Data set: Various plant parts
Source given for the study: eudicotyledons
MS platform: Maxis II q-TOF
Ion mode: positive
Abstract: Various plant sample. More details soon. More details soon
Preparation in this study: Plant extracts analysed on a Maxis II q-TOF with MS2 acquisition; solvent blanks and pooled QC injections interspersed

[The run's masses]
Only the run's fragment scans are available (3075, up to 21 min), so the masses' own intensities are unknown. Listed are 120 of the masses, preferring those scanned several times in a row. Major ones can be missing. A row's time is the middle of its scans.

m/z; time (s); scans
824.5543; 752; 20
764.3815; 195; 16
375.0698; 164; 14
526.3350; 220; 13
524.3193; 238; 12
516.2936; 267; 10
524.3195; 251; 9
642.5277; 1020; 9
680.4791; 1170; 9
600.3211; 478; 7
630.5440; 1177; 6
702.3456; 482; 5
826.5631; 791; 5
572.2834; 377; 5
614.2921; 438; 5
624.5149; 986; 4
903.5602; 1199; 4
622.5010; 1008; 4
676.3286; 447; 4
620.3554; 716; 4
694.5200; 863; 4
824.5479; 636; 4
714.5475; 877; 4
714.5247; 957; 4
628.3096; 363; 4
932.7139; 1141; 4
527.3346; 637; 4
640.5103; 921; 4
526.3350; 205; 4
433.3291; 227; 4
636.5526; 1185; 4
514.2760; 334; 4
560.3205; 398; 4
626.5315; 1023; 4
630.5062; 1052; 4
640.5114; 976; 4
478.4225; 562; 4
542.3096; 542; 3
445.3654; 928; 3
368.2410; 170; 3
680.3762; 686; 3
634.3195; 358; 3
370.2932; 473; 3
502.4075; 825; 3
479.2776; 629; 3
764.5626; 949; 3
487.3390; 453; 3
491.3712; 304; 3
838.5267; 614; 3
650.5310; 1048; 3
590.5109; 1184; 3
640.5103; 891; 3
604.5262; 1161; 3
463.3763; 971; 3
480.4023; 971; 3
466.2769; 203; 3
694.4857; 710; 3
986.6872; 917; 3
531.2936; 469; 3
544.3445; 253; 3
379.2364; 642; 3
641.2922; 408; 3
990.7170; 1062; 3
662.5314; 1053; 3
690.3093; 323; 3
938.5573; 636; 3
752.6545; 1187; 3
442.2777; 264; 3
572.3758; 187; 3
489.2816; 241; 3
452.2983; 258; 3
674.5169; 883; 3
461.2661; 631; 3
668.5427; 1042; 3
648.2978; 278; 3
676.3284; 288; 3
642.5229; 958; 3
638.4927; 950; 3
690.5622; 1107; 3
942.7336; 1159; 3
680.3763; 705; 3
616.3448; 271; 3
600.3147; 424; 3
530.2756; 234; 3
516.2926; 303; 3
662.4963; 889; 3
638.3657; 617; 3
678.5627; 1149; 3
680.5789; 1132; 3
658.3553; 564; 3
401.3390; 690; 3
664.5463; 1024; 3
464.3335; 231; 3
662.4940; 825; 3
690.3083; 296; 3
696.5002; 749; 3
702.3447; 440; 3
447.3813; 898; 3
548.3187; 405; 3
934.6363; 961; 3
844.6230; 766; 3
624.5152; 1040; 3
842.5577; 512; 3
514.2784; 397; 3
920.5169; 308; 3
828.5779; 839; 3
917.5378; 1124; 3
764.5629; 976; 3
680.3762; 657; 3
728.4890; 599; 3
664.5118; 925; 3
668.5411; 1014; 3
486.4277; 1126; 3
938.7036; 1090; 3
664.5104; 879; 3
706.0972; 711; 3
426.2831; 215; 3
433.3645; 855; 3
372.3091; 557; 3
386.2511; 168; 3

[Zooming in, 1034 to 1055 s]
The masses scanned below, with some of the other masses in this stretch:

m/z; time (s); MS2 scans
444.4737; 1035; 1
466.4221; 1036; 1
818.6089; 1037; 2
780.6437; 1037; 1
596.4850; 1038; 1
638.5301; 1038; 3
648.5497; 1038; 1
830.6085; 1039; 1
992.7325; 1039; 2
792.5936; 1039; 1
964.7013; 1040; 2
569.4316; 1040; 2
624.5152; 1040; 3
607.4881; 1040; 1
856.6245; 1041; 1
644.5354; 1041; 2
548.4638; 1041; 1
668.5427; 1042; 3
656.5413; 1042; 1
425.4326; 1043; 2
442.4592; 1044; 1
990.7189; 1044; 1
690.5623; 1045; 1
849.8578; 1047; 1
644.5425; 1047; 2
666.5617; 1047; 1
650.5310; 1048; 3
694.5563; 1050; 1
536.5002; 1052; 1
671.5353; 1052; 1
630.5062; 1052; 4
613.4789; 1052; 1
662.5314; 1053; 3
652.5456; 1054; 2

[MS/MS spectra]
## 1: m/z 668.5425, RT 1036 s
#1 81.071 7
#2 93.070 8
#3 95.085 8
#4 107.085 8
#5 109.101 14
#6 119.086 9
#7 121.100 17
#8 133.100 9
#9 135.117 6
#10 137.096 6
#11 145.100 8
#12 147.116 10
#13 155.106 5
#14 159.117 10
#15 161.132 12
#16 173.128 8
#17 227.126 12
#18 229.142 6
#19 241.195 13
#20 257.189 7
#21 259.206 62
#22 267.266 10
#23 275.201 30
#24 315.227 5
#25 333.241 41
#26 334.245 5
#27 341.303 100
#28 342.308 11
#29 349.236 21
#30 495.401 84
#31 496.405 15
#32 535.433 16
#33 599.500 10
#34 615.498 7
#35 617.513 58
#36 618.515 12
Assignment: Assigned ions: 495.401 C30H55O5+, 349.236 C21H33O4+, 341.303 C21H41O3+, 333.241 C21H33O3+, 275.201 C18H27O2+, 259.206 C18H27O+. Tentative composition C39H74NO7+.

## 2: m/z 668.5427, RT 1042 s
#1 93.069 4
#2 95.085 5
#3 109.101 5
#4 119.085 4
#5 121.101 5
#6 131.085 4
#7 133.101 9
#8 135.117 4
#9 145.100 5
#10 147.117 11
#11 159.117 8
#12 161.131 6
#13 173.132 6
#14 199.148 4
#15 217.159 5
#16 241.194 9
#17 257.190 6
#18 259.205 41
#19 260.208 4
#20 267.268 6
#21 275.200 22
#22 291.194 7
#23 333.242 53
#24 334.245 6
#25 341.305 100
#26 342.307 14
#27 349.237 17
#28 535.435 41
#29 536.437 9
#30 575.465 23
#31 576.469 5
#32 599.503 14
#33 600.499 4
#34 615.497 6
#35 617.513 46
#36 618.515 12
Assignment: Assigned ions: 341.305 C21H41O3+, 333.242 C21H33O3+. Tentative composition C39H74NO7+.

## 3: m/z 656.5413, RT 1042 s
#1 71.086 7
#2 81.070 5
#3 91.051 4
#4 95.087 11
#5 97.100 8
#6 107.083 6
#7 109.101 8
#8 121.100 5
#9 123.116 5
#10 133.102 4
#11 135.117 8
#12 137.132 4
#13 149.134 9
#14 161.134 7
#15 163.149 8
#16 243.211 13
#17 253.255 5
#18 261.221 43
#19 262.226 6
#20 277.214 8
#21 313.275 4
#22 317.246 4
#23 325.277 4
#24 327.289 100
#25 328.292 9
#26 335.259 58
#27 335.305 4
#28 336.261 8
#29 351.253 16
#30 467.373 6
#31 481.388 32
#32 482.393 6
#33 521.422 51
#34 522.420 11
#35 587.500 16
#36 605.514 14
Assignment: Assigned product ions: 481.388 C29H53O5+, 351.253 C21H35O4+, 327.289 C20H39O3+, 277.214 C18H29O2+, 261.221 C18H29O+, 243.211 C18H27+. The ion is C38H74NO7+.

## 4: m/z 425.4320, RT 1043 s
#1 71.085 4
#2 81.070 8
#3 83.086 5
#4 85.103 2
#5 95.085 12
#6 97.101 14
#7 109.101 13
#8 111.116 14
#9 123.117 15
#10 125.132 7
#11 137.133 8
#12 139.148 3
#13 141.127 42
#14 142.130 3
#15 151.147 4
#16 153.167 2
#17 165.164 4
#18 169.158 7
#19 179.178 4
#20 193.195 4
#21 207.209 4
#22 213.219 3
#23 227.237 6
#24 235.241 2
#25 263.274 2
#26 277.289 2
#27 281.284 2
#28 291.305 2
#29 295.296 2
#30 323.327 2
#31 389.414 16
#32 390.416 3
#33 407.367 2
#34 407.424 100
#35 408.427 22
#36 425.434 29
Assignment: Fragments: 407.424 C28H55O+, 389.414 C28H53+, 141.127 C9H17O+, 123.117 C9H15+, 111.116 C8H15+, 97.101 C7H13+. The ion is C28H57O2+. Class: Fatty Acyls.

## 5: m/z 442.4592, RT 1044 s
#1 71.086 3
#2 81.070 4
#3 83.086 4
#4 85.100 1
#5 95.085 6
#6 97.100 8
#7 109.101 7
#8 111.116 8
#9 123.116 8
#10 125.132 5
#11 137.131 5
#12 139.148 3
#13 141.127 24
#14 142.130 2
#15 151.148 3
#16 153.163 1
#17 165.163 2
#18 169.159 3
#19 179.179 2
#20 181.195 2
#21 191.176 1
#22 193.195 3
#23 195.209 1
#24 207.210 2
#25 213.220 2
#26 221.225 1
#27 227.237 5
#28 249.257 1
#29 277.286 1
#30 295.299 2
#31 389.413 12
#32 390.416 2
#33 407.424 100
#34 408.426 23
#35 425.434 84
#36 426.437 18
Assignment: Fragment formulas: 425.434 C28H57O2+, 407.424 C28H55O+. Likely formula C28H56O2 ([M+NH4]+, ion C28H60NO2+). Class: Fatty Acyls.

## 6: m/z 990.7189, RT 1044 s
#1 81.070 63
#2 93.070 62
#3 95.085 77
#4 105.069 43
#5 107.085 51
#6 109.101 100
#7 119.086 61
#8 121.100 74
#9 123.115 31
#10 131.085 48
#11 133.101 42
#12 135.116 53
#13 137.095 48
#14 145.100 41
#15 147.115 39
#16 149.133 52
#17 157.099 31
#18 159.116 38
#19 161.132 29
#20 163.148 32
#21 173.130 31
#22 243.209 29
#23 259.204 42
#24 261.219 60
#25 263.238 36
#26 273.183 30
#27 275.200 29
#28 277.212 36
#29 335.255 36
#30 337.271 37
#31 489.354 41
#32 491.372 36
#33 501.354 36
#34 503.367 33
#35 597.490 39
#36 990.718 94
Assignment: Fragments: 261.219 C18H29O+, 119.086 C9H11+, 109.101 C8H13+, 95.085 C7H11+, 93.070 C7H9+, 81.070 C6H9+. Tentative composition C57H100NO12+.

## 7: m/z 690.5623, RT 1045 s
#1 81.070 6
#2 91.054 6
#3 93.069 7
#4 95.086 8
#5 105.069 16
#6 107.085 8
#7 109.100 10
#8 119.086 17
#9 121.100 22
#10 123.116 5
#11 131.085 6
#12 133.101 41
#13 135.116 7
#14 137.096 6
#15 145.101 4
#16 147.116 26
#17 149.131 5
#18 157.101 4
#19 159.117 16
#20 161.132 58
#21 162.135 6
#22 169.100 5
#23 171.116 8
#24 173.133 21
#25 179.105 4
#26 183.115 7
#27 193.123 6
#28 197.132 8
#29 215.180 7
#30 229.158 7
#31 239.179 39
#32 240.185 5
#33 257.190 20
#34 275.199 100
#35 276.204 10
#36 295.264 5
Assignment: Peaks explained: 275.199 C18H27O2+, 239.179 C18H23+, 173.133 C13H17+. Tentative composition C42H76NO6+.

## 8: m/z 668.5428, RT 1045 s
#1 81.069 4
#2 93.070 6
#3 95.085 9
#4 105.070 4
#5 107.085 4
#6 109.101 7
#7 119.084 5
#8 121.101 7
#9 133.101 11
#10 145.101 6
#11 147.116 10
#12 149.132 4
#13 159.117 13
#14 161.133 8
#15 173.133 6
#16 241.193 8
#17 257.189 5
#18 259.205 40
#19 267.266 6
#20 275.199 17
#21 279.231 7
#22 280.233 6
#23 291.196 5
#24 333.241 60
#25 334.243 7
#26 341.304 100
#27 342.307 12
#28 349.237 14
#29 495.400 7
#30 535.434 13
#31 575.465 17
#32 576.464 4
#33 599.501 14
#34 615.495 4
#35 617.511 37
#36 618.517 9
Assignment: Assigned product ions: 575.465 C36H63O5+, 349.237 C21H33O4+, 341.304 C21H41O3+, 333.241 C21H33O3+, 275.199 C18H27O2+, 259.205 C18H27O+. Tentative composition C39H74NO7+.

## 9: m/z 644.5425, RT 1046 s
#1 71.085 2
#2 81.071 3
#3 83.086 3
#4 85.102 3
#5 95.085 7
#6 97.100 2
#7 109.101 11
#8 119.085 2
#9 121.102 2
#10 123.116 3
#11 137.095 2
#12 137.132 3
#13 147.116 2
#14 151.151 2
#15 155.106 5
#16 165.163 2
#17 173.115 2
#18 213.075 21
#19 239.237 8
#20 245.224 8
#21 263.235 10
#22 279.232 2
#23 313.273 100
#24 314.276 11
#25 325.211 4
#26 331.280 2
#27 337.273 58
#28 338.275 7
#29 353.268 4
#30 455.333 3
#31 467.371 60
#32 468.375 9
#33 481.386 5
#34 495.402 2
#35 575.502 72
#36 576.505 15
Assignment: Peaks explained: 337.273 C21H37O3+, 313.273 C19H37O3+, 263.235 C18H31O+, 239.237 C16H31O+, 213.075 C10H13O5+, 109.101 C8H13+. Tentative composition C37H74NO7+.

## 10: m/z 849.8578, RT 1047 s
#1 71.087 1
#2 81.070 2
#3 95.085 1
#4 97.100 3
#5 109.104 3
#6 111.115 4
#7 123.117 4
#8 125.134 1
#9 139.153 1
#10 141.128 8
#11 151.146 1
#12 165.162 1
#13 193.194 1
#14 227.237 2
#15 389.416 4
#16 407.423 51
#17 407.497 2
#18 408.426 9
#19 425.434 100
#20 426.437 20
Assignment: Comes out with scan 5, and the two masses fit one molecule, C28H56O2, as [M+NH4]+ there and [2M+H]+ here. That would make the ion C56H113O4+.

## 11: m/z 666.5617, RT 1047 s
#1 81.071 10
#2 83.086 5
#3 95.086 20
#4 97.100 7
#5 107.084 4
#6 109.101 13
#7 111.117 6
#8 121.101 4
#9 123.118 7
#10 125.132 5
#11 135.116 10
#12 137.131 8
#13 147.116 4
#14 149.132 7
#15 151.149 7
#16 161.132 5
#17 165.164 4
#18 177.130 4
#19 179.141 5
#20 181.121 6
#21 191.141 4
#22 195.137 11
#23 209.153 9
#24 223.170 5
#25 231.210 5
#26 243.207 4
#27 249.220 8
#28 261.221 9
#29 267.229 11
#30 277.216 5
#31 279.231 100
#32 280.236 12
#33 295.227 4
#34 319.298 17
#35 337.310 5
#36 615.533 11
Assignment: Assigned ions: 279.231 C18H31O2+, 95.086 C7H11+. Tentative composition C40H76NO6+.

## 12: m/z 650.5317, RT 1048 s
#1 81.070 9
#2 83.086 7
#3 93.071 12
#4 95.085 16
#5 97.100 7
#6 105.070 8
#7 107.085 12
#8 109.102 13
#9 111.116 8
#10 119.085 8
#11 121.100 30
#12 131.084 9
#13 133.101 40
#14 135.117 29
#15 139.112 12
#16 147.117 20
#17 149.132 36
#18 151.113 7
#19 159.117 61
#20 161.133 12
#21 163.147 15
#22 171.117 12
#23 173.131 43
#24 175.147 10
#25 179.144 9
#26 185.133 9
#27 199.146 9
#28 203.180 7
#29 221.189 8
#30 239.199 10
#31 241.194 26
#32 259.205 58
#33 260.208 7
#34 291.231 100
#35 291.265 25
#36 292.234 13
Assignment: Peaks explained: 291.231 C19H31O2+, 259.205 C18H27O+. Likely formula C39H68O6 ([M+NH4]+, ion C39H72NO6+).

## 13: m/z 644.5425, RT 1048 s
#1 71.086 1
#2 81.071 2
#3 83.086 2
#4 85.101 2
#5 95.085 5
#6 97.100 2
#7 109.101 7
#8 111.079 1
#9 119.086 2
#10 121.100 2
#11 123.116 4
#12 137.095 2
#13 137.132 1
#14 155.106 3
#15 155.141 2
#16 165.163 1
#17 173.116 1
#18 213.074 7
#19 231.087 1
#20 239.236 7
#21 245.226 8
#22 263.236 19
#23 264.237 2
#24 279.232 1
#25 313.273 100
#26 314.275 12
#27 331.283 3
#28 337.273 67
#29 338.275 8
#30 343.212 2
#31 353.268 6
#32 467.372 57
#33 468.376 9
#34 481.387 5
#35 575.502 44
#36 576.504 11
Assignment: Fragment formulas: 337.273 C21H37O3+, 313.273 C19H37O3+, 263.236 C18H31O+, 245.226 C18H29+, 239.236 C16H31O+, 213.074 C10H13O5+. Tentative composition C37H74NO7+.

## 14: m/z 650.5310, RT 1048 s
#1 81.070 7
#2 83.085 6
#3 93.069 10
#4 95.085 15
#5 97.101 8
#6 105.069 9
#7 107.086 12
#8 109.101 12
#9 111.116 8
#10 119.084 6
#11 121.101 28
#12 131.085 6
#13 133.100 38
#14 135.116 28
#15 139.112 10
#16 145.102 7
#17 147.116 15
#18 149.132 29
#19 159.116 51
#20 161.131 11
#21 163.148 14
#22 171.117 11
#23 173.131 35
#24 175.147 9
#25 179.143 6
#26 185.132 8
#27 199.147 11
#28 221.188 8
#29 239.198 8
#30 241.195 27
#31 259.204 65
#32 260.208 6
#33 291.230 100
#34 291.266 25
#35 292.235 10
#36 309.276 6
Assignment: Likely formula C39H68O6 ([M+NH4]+, ion C39H72NO6+).

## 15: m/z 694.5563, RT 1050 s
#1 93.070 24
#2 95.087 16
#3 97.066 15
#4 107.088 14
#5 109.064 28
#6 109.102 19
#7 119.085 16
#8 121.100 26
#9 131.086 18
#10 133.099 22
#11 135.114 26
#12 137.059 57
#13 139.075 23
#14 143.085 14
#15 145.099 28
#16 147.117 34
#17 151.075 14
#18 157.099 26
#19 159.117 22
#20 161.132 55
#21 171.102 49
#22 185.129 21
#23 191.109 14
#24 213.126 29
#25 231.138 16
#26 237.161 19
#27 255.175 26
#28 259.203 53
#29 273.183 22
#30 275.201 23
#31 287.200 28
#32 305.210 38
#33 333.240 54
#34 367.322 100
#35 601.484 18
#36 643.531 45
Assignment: Assigned ions: 333.240 C21H33O3+, 137.059 C8H9O2+. Tentative composition C41H76NO7+.

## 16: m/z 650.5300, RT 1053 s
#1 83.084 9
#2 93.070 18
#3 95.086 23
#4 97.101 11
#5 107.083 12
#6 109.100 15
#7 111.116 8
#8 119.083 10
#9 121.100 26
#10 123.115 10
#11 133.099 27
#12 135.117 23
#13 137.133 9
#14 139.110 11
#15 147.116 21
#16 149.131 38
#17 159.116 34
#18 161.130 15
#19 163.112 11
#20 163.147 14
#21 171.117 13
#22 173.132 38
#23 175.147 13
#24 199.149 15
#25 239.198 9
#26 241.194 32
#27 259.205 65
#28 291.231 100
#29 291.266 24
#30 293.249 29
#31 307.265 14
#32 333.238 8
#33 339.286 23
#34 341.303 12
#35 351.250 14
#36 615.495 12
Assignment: Fragment formulas: 291.231 C19H31O2+, 259.205 C18H27O+, 173.132 C13H17+. Likely formula C39H68O6 ([M+NH4]+, ion C39H72NO6+).

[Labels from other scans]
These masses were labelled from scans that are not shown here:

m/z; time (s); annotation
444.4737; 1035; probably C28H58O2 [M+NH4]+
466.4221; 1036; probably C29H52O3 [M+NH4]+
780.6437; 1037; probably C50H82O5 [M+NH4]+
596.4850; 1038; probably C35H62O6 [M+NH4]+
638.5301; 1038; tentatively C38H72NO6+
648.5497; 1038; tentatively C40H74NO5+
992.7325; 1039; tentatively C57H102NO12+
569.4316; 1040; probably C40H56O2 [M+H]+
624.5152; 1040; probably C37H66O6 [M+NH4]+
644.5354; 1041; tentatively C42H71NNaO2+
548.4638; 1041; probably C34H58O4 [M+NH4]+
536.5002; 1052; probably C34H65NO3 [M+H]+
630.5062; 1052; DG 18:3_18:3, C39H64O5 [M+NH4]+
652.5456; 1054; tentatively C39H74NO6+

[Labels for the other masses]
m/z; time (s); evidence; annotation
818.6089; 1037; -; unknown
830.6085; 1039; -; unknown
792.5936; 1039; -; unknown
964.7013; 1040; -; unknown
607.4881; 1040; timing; probably [M+H]+ of the molecule that gives 624.5152 (C37H66O6)
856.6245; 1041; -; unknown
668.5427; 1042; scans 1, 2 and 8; tentatively C39H74NO7+
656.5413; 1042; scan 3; C38H74NO7+
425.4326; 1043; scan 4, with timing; probably [M+H]+ of the molecule that gives 442.4592 (C28H56O2)
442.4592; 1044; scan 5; probably C28H56O2 [M+NH4]+
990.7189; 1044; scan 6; tentatively C57H100NO12+
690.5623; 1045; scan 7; tentatively C42H76NO6+
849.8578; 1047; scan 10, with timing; probably [2M+H]+ of the molecule that gives 442.4592 (C28H56O2)
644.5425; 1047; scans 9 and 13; tentatively C37H74NO7+
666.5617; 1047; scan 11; tentatively C40H76NO6+
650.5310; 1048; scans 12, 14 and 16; probably C39H68O6 [M+NH4]+
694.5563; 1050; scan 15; tentatively C41H76NO7+
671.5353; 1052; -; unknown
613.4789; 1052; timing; probably [M+H]+ of the molecule that gives 630.5062 (DG 18:3_18:3)
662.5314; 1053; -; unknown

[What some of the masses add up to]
- At 1040 s, 2 masses probably come from one molecule, C37H66O6: 624.5152 [M+NH4]+ and 607.4881 [M+H]+.
- At 1044 s, 3 masses probably come from one molecule, C28H56O2: 442.4592 [M+NH4]+, 425.4326 [M+H]+ and 849.8578 [2M+H]+.
- At 1052 s, 2 masses probably come from one molecule, DG 18:3_18:3 (C39H64O5): 630.5062 [M+NH4]+ and 613.4789 [M+H]+.